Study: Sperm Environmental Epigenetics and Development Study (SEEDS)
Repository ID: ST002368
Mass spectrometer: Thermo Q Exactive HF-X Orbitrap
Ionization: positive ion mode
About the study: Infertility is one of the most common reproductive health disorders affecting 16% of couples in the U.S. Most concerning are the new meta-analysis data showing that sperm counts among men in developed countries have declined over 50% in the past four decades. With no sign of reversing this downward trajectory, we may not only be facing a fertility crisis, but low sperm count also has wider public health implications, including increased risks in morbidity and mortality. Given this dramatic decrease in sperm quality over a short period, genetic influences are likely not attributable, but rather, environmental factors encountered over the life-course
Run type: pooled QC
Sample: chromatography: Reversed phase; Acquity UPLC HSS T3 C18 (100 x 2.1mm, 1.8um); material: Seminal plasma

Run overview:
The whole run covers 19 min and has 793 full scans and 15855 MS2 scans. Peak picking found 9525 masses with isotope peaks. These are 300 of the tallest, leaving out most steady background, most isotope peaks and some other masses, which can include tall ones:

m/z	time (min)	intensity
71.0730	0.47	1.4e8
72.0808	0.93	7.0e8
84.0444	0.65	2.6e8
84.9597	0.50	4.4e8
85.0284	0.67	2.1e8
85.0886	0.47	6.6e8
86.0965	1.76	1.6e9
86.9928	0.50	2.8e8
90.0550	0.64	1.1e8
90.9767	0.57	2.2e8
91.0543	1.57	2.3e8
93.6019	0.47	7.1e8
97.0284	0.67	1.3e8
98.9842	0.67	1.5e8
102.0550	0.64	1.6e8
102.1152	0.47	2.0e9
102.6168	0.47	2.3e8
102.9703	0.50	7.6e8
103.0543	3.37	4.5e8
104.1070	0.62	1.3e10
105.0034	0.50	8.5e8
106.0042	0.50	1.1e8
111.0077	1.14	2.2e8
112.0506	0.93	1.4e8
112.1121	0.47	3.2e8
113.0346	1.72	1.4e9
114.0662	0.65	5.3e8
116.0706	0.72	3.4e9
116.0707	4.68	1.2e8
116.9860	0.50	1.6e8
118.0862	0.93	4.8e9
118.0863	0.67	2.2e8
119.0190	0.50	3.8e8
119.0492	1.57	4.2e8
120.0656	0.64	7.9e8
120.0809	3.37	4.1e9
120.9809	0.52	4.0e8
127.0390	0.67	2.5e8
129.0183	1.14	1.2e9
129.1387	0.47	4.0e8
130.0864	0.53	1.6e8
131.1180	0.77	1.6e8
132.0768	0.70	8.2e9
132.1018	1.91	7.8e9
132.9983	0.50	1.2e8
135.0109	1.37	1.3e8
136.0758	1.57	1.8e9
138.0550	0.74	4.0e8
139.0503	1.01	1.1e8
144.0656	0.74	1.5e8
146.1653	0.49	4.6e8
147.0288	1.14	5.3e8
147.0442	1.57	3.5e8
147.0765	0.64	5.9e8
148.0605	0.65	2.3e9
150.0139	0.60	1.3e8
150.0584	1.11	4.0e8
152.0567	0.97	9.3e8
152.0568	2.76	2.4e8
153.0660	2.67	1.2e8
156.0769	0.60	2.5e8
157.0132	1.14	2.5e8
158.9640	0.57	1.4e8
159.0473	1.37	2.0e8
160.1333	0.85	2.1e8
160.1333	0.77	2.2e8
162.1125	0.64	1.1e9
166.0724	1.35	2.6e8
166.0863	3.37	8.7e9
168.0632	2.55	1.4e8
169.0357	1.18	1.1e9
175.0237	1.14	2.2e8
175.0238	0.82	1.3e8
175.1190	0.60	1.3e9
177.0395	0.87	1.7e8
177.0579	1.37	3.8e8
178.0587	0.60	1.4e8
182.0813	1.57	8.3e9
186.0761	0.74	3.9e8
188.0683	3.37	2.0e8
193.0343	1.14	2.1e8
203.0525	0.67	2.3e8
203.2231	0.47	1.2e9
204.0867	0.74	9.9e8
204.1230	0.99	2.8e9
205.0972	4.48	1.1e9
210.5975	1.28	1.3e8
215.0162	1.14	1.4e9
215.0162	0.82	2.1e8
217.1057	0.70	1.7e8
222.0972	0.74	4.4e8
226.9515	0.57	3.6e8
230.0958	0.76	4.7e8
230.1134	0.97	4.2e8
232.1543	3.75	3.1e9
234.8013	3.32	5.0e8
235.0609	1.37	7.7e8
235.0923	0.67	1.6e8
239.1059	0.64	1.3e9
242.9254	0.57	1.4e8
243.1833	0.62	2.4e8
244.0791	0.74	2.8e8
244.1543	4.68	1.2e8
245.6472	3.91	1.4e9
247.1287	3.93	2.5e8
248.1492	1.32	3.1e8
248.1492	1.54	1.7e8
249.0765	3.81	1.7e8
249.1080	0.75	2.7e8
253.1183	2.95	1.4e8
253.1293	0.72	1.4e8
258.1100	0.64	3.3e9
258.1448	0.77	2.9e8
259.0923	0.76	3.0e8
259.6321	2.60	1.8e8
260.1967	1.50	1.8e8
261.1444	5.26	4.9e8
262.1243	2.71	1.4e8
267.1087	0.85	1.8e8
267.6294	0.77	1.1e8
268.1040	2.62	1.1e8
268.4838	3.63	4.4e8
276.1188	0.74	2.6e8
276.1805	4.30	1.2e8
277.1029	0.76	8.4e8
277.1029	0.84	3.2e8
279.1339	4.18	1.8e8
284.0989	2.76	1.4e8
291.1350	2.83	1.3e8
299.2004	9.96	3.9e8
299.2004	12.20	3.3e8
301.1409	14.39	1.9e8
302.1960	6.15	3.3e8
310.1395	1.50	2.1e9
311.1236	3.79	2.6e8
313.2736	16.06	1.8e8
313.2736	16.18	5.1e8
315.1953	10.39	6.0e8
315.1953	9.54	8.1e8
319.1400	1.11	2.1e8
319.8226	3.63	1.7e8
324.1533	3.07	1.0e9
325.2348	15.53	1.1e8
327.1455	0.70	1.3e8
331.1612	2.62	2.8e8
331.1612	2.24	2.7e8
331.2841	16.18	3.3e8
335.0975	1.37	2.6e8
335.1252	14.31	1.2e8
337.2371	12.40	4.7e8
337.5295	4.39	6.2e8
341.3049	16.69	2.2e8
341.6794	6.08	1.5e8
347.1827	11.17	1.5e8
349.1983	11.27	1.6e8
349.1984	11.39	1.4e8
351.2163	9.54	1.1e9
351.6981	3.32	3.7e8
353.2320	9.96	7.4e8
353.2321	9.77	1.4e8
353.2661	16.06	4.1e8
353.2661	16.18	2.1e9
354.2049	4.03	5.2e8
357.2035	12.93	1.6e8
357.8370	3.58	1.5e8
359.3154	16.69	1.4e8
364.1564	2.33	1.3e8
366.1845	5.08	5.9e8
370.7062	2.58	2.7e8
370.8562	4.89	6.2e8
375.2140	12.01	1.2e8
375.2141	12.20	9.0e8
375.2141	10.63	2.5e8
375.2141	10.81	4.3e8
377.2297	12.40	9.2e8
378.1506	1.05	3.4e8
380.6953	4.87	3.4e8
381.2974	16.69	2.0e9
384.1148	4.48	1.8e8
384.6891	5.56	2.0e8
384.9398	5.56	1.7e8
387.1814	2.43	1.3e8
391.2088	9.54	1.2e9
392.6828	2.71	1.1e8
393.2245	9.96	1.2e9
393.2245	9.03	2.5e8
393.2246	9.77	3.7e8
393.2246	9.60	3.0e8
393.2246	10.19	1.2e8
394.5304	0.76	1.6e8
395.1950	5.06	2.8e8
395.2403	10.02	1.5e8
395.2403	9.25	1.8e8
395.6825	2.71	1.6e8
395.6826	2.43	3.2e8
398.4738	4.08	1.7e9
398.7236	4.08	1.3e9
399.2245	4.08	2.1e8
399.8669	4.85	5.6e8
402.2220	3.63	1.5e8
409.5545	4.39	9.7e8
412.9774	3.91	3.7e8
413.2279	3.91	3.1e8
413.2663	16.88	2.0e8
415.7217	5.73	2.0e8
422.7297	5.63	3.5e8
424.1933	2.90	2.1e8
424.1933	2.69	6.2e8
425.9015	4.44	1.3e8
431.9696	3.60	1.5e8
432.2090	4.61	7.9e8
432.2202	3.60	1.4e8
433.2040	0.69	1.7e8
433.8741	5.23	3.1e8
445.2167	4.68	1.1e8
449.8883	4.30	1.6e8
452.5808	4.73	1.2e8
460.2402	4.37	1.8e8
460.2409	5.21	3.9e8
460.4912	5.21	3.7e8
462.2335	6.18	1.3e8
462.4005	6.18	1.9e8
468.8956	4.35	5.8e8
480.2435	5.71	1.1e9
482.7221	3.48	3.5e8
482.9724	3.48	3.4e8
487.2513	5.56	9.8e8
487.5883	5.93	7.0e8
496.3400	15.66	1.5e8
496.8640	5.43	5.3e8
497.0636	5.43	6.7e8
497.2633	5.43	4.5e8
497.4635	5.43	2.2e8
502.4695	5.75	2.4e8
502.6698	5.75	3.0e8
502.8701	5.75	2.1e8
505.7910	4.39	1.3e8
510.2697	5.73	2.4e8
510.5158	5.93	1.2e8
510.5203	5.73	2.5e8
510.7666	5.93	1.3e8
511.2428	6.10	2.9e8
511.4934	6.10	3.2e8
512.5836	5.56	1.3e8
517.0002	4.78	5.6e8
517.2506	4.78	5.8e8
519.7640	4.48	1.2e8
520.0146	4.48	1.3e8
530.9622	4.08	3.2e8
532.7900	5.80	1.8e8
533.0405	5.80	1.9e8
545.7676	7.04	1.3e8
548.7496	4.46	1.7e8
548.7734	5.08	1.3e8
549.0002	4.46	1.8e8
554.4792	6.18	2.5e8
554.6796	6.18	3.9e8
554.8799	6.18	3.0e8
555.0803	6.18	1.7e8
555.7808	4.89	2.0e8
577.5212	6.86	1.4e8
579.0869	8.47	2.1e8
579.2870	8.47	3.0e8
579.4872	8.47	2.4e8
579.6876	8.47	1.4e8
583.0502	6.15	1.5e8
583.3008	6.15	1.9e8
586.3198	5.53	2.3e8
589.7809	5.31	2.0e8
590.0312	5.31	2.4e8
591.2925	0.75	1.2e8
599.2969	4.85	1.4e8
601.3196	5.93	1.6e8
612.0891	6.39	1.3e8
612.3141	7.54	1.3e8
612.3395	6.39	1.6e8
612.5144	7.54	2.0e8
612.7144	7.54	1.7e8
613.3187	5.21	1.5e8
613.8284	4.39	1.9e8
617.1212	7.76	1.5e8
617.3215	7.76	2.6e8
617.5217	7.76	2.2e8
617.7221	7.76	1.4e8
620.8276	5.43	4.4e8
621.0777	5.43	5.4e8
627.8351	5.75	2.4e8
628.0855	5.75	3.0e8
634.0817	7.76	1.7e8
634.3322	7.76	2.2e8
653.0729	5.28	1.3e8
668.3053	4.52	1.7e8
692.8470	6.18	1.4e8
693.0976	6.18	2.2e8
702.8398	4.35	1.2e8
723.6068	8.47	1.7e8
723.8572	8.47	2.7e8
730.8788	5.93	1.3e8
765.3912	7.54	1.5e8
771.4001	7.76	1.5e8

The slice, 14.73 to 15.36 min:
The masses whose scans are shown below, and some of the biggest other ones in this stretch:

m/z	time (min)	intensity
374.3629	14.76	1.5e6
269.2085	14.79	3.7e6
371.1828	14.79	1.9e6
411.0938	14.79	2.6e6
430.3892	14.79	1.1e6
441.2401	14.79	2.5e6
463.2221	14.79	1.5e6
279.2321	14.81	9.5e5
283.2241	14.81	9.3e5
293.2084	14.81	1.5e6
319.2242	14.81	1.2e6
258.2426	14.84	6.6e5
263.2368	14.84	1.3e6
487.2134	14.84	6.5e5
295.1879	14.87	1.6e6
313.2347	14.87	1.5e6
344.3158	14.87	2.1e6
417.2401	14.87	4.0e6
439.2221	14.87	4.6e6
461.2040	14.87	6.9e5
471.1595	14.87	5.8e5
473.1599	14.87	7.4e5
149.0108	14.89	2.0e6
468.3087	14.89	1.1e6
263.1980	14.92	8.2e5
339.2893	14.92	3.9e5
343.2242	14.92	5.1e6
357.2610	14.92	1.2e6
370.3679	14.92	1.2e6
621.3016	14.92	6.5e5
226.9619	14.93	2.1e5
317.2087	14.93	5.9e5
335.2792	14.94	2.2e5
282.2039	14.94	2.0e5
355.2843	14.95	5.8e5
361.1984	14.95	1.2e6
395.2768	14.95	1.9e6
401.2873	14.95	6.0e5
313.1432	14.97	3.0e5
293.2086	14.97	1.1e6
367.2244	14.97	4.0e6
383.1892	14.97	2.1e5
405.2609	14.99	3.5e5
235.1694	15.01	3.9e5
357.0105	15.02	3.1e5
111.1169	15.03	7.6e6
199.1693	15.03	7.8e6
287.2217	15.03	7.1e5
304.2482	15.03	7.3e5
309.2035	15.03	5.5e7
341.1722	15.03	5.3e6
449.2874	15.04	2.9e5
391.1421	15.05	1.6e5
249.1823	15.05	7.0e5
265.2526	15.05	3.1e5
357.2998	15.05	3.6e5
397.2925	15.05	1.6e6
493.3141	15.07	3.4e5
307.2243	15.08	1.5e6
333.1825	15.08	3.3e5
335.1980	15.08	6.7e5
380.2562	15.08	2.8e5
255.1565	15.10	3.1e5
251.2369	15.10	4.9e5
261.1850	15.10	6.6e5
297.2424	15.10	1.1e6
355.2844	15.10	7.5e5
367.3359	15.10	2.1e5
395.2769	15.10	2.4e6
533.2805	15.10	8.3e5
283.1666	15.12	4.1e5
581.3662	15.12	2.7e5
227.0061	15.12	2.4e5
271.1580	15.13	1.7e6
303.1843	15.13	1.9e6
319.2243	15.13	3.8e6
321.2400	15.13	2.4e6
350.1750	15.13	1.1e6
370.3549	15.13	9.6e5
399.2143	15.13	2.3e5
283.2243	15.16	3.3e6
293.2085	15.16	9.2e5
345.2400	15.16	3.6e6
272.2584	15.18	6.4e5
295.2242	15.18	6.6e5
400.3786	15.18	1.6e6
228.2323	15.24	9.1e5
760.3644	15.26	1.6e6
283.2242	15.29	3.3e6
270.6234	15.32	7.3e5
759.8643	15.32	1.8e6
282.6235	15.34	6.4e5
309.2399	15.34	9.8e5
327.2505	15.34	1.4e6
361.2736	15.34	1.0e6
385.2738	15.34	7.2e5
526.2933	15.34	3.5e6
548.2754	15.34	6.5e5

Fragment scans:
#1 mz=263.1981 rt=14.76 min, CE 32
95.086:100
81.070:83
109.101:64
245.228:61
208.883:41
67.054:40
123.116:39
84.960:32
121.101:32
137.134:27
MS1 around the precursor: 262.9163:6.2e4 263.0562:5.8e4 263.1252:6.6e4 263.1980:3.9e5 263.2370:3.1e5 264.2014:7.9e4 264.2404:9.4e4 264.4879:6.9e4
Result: Likely inorganic or metal-containing ion. A better scan would help confirm this. Estimated probability 0.78. The spectrum may be mixed.

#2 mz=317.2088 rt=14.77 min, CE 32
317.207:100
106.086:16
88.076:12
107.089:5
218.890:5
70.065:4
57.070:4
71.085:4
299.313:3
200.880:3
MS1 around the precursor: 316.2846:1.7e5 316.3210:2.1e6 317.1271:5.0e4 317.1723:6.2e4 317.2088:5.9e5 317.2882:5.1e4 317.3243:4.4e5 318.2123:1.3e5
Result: Small ions: 106.086 C4H12NO2+, 88.076 C4H10NO+, 71.085 C5H11+, 70.065 C4H8N+, 57.070 C4H9+. Possible markers: 70.065 (proline immonium). The spectrum may be mixed.

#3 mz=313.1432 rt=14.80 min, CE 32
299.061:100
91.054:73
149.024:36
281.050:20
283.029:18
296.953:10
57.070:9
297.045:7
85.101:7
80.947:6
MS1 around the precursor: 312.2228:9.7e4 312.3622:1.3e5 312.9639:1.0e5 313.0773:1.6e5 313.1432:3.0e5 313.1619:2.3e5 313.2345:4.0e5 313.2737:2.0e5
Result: Small ions: 91.054 C7H7+, 85.101 C6H13+, 57.070 C4H9+. Possible markers: 91.054 (benzyl or tropylium). The spectrum may be mixed.

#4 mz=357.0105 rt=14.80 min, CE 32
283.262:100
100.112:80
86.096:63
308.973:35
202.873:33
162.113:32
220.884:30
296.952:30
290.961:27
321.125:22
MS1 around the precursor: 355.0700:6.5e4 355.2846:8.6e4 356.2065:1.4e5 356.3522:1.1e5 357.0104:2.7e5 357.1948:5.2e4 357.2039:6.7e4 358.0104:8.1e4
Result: Likely inorganic or metal-containing ion. A better scan would help confirm this. Estimated probability 0.78.

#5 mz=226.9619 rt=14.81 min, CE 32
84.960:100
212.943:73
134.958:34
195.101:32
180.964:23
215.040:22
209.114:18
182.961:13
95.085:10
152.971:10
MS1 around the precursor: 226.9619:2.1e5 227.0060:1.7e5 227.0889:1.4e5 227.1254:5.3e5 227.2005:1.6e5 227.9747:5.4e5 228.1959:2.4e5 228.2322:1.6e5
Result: Unknown. The spectrum may be mixed.

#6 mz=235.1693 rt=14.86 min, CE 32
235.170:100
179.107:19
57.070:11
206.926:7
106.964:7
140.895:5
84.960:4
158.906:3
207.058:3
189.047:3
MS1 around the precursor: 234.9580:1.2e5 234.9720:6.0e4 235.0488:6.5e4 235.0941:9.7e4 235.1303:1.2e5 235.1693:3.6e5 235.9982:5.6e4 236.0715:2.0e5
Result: Composition C15H23O2+; not identified further. The spectrum may be mixed.

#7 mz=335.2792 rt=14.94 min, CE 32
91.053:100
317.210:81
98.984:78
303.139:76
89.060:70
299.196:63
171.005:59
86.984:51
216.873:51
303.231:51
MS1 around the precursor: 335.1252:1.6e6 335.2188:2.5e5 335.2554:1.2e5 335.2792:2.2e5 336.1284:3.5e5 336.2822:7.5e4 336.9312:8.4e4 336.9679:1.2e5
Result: Composition C18H39O5+; not identified further. A better scan would help confirm this. The spectrum may be mixed.

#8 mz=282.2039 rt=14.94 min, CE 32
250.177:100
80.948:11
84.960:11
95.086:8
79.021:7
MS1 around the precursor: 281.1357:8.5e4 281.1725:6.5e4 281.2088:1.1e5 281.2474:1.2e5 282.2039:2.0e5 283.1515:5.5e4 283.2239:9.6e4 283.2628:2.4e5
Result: Neutral losses: CH4O to 250.177.

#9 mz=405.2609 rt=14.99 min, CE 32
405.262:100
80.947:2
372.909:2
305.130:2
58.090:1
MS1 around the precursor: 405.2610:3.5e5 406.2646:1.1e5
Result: Best ion formula, uncertain: C22H38NaO5+. A better scan would help confirm this.

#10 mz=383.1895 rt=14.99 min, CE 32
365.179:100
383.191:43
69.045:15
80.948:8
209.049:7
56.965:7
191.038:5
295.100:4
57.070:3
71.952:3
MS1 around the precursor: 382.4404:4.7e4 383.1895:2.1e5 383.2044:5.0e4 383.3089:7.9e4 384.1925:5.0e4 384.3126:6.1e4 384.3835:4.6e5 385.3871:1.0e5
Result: Neutral losses: H2O to 365.179. Small ions: 69.045 C3H5N2+. Ranked ion formulas (unconfirmed): C21H27N4OS+, score 0.11; C15H28N4NaO6+, score 0.11.

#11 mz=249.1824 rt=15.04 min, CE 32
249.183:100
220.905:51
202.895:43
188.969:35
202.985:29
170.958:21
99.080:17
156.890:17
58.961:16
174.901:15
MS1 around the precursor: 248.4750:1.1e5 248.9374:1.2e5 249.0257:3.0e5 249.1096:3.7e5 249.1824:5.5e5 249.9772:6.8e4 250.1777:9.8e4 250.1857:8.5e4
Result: Likely inorganic or metal-containing ion. Estimated probability 0.80. The spectrum may be mixed.

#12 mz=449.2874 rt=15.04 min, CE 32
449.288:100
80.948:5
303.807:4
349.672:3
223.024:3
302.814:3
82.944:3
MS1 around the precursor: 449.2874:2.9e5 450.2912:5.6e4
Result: Composition C24H42NaO6+; not identified further. A better scan would help confirm this.

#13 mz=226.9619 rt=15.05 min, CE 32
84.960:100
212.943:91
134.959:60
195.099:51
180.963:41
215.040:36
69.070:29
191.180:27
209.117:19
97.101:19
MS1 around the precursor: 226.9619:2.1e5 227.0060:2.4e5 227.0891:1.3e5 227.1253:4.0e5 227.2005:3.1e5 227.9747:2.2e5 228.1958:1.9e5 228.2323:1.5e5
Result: Not annotated. The spectrum may be mixed.

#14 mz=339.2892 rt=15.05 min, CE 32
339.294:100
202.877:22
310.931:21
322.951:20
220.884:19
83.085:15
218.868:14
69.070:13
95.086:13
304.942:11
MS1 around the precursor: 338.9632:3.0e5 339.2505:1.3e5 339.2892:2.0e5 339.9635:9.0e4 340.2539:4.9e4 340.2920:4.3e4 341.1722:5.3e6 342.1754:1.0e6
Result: Small ions: 95.086 C7H11+, 83.085 C6H11+, 69.070 C5H9+. The spectrum may be mixed.

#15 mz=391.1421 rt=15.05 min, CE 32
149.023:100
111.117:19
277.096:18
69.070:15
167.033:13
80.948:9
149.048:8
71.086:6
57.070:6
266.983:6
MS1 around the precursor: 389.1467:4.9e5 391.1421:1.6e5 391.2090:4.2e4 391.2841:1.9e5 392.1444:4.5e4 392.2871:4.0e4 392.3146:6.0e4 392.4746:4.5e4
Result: Ranked ion formulas (unconfirmed): C19H24N2O5P+, score 0.69. Top candidate: [M+H]+ of C19H23N2O5P. If C19H24N2O5P+: peaks explained: 277.096 C10H18N2O5P+, 111.117 C8H15+, 71.086 C5H11+, 69.070 C5H9+, 57.070 C4H9+. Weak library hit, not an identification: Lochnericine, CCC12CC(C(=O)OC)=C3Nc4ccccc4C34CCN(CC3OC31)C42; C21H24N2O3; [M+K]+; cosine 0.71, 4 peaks. The spectrum may be mixed.

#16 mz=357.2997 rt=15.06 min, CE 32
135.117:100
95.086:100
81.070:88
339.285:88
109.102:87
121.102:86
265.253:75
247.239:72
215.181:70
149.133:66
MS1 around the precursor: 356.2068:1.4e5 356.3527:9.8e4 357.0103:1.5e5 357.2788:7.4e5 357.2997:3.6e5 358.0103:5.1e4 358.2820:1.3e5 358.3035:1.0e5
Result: Composition C21H41O4+; not identified further. Estimated probability 1.00. The spectrum may be mixed.
Fragment ions:
  265.253 C18H33O+ loss of C3H8O3
  149.133 C11H17+
  135.117 C10H15+
  121.102 C9H13+
  109.102 C8H13+
  95.086 C7H11+
  81.070 C6H9+

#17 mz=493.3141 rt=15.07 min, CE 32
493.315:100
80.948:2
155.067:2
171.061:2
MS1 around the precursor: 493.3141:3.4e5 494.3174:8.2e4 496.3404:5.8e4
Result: Composition C26H46NaO7+; not identified further. A better scan would help confirm this.

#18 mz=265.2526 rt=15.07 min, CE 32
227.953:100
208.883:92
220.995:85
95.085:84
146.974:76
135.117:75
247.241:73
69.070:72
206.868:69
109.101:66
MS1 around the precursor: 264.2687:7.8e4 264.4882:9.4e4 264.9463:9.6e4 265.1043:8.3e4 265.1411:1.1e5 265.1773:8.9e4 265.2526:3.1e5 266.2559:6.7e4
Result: Composition C18H33O+; not identified further. A better scan would help confirm this. The spectrum may be mixed.

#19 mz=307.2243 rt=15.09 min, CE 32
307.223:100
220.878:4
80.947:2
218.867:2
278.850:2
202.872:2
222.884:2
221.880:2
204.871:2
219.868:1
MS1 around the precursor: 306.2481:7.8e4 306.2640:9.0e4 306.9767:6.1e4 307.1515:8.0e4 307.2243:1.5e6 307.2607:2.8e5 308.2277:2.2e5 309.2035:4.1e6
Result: Best ion formula, uncertain: C17H32NaO3+. This ion alone may not settle the call.

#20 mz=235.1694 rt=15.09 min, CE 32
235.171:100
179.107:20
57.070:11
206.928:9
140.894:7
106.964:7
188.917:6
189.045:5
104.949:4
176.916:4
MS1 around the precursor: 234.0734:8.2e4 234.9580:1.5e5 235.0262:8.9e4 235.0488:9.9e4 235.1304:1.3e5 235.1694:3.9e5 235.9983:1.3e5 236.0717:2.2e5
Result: Composition C15H23O2+; not identified further. The spectrum may be mixed.

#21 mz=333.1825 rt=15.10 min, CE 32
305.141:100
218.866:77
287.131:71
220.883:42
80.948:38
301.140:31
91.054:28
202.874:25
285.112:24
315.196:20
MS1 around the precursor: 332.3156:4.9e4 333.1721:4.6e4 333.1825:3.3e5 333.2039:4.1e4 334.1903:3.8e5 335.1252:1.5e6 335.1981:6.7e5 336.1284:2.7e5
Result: Best ion formula, uncertain: C18H30KO3+. This ion alone may not settle the call. Some main peaks are unassigned, so the spectrum may be mixed.

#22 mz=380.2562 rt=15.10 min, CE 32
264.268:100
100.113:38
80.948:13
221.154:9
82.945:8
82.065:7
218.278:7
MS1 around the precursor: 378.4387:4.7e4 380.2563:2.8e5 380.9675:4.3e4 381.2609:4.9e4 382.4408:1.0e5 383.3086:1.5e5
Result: Likely the lipid SPBP 18:1;O2 (C18H38NO5P, [M+H]+).

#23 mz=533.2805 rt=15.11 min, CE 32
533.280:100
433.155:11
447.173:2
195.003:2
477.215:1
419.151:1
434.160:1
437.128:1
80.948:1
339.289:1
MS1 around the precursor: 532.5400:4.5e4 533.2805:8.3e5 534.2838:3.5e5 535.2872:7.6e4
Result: Best ion formula, uncertain: C35H37N2O3+. The call may need more than this one scan. Estimated probability 0.68.
Ranked candidates for C35H36N2O3 [M+H]+:
  2-Anilino-3-methyl-6-(dibutylamino)fluoran, CCCCN(CCCC)c1ccc2c(c1)Oc1cc(C)c(Nc3ccccc3)cc1C21OC(=O)c2ccccc21: 39%
  not listed: 61%
Fragment ions:
  533.280 precursor
  433.155 C28H21N2O3+

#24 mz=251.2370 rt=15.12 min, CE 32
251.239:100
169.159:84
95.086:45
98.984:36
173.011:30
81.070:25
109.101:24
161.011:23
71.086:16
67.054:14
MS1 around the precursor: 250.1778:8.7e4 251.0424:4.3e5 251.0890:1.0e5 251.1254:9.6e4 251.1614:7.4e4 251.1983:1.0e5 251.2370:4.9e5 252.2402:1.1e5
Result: Small ions: 169.159 C11H21O+, 109.101 C8H13+, 95.086 C7H11+, 81.070 C6H9+, 71.086 C5H11+, 67.054 C5H7+. The spectrum may be mixed.

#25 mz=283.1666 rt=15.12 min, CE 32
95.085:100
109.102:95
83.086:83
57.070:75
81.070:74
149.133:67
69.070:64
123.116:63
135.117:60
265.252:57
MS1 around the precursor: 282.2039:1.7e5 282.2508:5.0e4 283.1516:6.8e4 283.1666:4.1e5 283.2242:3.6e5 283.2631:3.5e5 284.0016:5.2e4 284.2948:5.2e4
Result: Best ion formula, uncertain: C17H24NaO2+. This ion alone may not settle the call. Estimated probability 0.90. The spectrum may be mixed.
Fragment ions:
  149.133 C11H17+
  135.117 C10H15+
  123.116 C9H15+
  109.102 C8H13+
  95.085 C7H11+
  83.086 C6H11+
  81.070 C6H9+
  69.070 C5H9+
  57.070 C4H9+

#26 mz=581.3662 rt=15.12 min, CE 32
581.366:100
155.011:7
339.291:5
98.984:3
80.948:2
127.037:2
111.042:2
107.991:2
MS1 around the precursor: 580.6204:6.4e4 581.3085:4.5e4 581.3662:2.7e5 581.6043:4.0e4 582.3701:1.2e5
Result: Best ion formula, uncertain: C30H54NaO9+. A better scan would help confirm this. Estimated probability 0.72.
Ranked candidates for C30H54O9 [M+Na]+:
  Anapoe-X-114, CC(C)(C)CC(C)(C)c1ccc(OCCOCCOCCOCCOCCOCCOCCOCCO)cc1: 29%
  CCCCCCCCc1ccc(OCCOCCOCCOCCOCCOCCOCCOCCO)cc1: 6%
  not listed: 65%
Fragment ions:
  581.366 precursor
  339.291 C21H39O3+
  127.037 C4H8NaO3+
  111.042 C4H8NaO2+

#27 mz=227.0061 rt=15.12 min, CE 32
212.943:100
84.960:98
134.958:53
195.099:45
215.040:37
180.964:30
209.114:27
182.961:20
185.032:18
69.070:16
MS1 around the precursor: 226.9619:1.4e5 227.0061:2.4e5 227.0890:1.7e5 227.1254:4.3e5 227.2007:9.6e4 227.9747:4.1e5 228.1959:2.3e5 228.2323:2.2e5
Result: Unassigned. The spectrum may be mixed.

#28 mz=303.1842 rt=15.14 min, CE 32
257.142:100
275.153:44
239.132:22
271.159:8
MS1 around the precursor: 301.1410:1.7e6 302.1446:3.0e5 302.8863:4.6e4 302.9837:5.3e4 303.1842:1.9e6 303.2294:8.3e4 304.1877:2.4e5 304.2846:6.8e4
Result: Likely metal adduct ion. Estimated probability 0.65.

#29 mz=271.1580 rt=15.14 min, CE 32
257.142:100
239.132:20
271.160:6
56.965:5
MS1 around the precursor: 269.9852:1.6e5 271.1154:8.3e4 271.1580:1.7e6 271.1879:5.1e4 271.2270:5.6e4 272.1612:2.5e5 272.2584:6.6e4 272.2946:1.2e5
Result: Probably not a sample metabolite as such: calcium adduct ion, CaC13H27O3+. Estimated probability 0.82.

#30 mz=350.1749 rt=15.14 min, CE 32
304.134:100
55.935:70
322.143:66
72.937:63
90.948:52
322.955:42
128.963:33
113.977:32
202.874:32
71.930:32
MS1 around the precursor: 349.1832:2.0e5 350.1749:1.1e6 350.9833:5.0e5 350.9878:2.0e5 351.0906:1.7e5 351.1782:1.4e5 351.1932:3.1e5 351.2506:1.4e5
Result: Probably not a sample metabolite as such: iron adduct ion, FeC15H34O5+. Estimated probability 0.83.

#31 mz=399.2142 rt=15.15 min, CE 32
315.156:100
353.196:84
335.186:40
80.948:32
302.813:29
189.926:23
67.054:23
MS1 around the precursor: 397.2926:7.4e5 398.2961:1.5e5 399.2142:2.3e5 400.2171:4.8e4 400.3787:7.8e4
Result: Best ion formula, uncertain: C22H32NaO5+. A better scan would help confirm this.

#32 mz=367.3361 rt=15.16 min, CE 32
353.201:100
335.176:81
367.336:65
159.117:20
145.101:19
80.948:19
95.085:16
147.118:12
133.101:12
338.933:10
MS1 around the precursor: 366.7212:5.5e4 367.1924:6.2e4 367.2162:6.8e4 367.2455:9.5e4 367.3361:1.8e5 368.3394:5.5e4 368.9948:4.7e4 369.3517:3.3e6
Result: Composition C27H43+; not identified further. A better scan would help confirm this. The spectrum may be mixed.

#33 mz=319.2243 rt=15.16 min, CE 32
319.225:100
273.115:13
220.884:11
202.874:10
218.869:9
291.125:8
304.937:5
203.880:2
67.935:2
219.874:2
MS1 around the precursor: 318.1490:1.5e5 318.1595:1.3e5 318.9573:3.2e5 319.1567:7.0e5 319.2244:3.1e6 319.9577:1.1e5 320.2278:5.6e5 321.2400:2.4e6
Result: Best ion formula, uncertain: C18H32NaO3+. This ion alone may not settle the call.

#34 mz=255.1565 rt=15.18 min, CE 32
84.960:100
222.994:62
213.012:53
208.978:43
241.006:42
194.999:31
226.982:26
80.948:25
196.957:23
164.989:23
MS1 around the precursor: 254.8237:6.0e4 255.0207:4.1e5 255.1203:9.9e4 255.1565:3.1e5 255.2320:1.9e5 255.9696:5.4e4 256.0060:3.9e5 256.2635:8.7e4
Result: Unknown. The spectrum may be mixed.

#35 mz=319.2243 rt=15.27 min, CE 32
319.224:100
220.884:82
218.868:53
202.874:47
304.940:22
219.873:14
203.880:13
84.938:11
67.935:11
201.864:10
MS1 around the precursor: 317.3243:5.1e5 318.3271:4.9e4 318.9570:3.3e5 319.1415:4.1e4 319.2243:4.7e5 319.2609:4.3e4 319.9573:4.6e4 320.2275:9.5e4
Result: Best ion formula, uncertain: C18H32NaO3+. This ion alone may not settle the call. Some main peaks are unassigned, so the spectrum may be mixed.

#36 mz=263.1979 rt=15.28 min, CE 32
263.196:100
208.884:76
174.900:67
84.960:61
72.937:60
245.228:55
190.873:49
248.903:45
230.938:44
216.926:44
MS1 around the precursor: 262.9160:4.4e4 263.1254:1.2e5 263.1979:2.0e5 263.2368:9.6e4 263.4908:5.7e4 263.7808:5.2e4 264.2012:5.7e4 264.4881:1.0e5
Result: Likely inorganic or metal-containing ion. Estimated probability 0.80. The spectrum may be mixed.

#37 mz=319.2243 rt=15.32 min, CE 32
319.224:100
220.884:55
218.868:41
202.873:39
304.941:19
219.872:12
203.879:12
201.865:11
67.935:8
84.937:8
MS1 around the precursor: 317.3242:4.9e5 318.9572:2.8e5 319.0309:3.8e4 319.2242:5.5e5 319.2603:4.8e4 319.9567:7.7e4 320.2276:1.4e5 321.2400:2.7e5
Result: Best ion formula, uncertain: C18H32NaO3+. This ion alone may not settle the call. Some main peaks are unassigned, so the spectrum may be mixed.

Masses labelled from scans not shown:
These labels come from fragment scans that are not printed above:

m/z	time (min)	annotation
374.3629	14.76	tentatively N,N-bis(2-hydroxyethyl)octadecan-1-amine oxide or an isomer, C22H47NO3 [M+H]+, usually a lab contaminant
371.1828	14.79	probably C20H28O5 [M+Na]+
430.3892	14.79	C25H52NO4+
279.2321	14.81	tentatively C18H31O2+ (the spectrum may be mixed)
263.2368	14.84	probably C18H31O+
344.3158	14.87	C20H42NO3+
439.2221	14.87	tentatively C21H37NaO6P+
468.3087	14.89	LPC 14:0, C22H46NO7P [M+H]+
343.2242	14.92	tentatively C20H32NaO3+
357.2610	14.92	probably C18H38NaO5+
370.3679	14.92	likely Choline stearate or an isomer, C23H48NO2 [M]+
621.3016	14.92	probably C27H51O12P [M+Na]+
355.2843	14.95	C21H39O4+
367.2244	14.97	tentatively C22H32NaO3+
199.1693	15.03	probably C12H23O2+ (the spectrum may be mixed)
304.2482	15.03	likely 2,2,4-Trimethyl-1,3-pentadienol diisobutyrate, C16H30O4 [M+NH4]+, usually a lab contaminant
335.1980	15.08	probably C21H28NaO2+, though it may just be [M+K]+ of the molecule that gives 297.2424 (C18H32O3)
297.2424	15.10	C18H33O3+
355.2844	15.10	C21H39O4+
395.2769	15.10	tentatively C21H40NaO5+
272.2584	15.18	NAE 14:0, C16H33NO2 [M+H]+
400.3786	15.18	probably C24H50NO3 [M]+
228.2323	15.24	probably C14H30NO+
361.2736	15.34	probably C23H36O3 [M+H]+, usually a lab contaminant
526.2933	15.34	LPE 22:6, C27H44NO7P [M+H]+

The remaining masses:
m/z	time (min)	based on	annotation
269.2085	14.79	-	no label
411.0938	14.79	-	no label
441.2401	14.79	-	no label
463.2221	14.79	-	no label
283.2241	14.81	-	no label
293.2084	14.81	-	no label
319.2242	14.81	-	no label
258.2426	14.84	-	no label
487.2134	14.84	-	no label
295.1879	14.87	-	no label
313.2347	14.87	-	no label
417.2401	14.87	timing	probably [M+H]+ of the molecule that gives 439.2221 (tentatively C21H37O6P)
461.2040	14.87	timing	probably [M+2Na-H]+ of the molecule that gives 439.2221 (tentatively C21H37O6P)
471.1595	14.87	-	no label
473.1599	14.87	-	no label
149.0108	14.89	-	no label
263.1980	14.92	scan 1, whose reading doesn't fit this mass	no label
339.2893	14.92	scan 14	no label
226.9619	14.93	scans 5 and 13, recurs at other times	no label (perhaps background, or a peak's tail)
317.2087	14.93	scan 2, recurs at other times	no label (perhaps background, or a peak's tail)
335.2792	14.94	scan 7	probably C18H39O5+ (the spectrum may be mixed)
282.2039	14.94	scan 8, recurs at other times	no label (perhaps background, or a peak's tail)
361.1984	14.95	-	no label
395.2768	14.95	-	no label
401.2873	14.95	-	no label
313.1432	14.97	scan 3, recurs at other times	no label (perhaps background, or a peak's tail)
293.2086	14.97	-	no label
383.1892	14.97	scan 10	no label
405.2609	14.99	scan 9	tentatively C22H38NaO5+
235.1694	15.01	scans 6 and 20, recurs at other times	probably C15H23O2+ (the spectrum may be mixed) (perhaps background, or a peak's tail)
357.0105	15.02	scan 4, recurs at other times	probably an inorganic or metal-containing ion (perhaps background, or a peak's tail)
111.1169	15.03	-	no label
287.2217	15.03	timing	probably [M+H]+ of the molecule that gives 304.2482 (C16H30O4), usually a lab contaminant
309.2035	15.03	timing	probably [M+Na]+ of the molecule that gives 304.2482 (C16H30O4), usually a lab contaminant
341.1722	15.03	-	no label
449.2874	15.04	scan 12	probably C24H42NaO6+
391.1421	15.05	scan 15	no label
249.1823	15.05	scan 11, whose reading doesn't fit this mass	no label
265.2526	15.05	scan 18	probably C18H33O+ (the spectrum may be mixed)
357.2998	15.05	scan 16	C21H41O4+ (the spectrum may be mixed)
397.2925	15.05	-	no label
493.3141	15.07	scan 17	probably C26H46NaO7+
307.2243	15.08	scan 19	tentatively C17H32NaO3+
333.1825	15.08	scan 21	tentatively C18H30KO3+ (the spectrum may be mixed)
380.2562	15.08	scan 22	likely SPBP 18:1;O2, C18H38NO5P [M+H]+
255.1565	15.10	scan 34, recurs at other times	no label (perhaps background, or a peak's tail)
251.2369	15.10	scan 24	no label
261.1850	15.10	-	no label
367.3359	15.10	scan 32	probably C27H43+ (the spectrum may be mixed)
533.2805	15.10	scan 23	tentatively C35H37N2O3+
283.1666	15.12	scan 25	tentatively C17H24NaO2+ (the spectrum may be mixed)
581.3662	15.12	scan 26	tentatively C30H54NaO9+
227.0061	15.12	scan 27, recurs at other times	no label (perhaps background, or a peak's tail)
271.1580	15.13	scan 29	probably a calcium adduct ion
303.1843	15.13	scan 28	probably a metal adduct ion
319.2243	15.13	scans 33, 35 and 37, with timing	probably [M+Na]+ of the molecule that gives 297.2424 (C18H32O3)
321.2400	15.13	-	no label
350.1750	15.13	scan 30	probably an iron adduct ion
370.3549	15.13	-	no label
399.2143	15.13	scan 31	tentatively C22H32NaO5+
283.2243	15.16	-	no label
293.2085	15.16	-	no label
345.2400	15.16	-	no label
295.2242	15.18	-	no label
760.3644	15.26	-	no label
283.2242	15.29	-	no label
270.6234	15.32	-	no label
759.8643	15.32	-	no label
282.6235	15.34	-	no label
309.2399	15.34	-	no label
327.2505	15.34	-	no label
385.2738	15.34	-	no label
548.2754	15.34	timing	probably [M+Na]+ of the molecule that gives 526.2933 (LPE 22:6)

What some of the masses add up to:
- At 14.87 min, 3 masses probably come from one molecule, C21H37O6P: 439.2221 [M+Na]+, 417.2401 [M+H]+ and 461.2040 [M+2Na-H]+.
- At 15.03 min, 3 masses probably come from one molecule, likely 2,2,4-Trimethyl-1,3-pentadienol diisobutyrate (C16H30O4), usually a lab contaminant: 304.2482 [M+NH4]+, 287.2217 [M+H]+ and 309.2035 [M+Na]+.
- At 15.10 min, 2 masses probably come from one molecule, C18H32O3: 297.2424 [M+H]+ and 319.2243 [M+Na]+.
- At 15.34 min, 2 masses probably come from one molecule, LPE 22:6 (C27H44NO7P): 526.2933 [M+H]+ and 548.2754 [M+Na]+.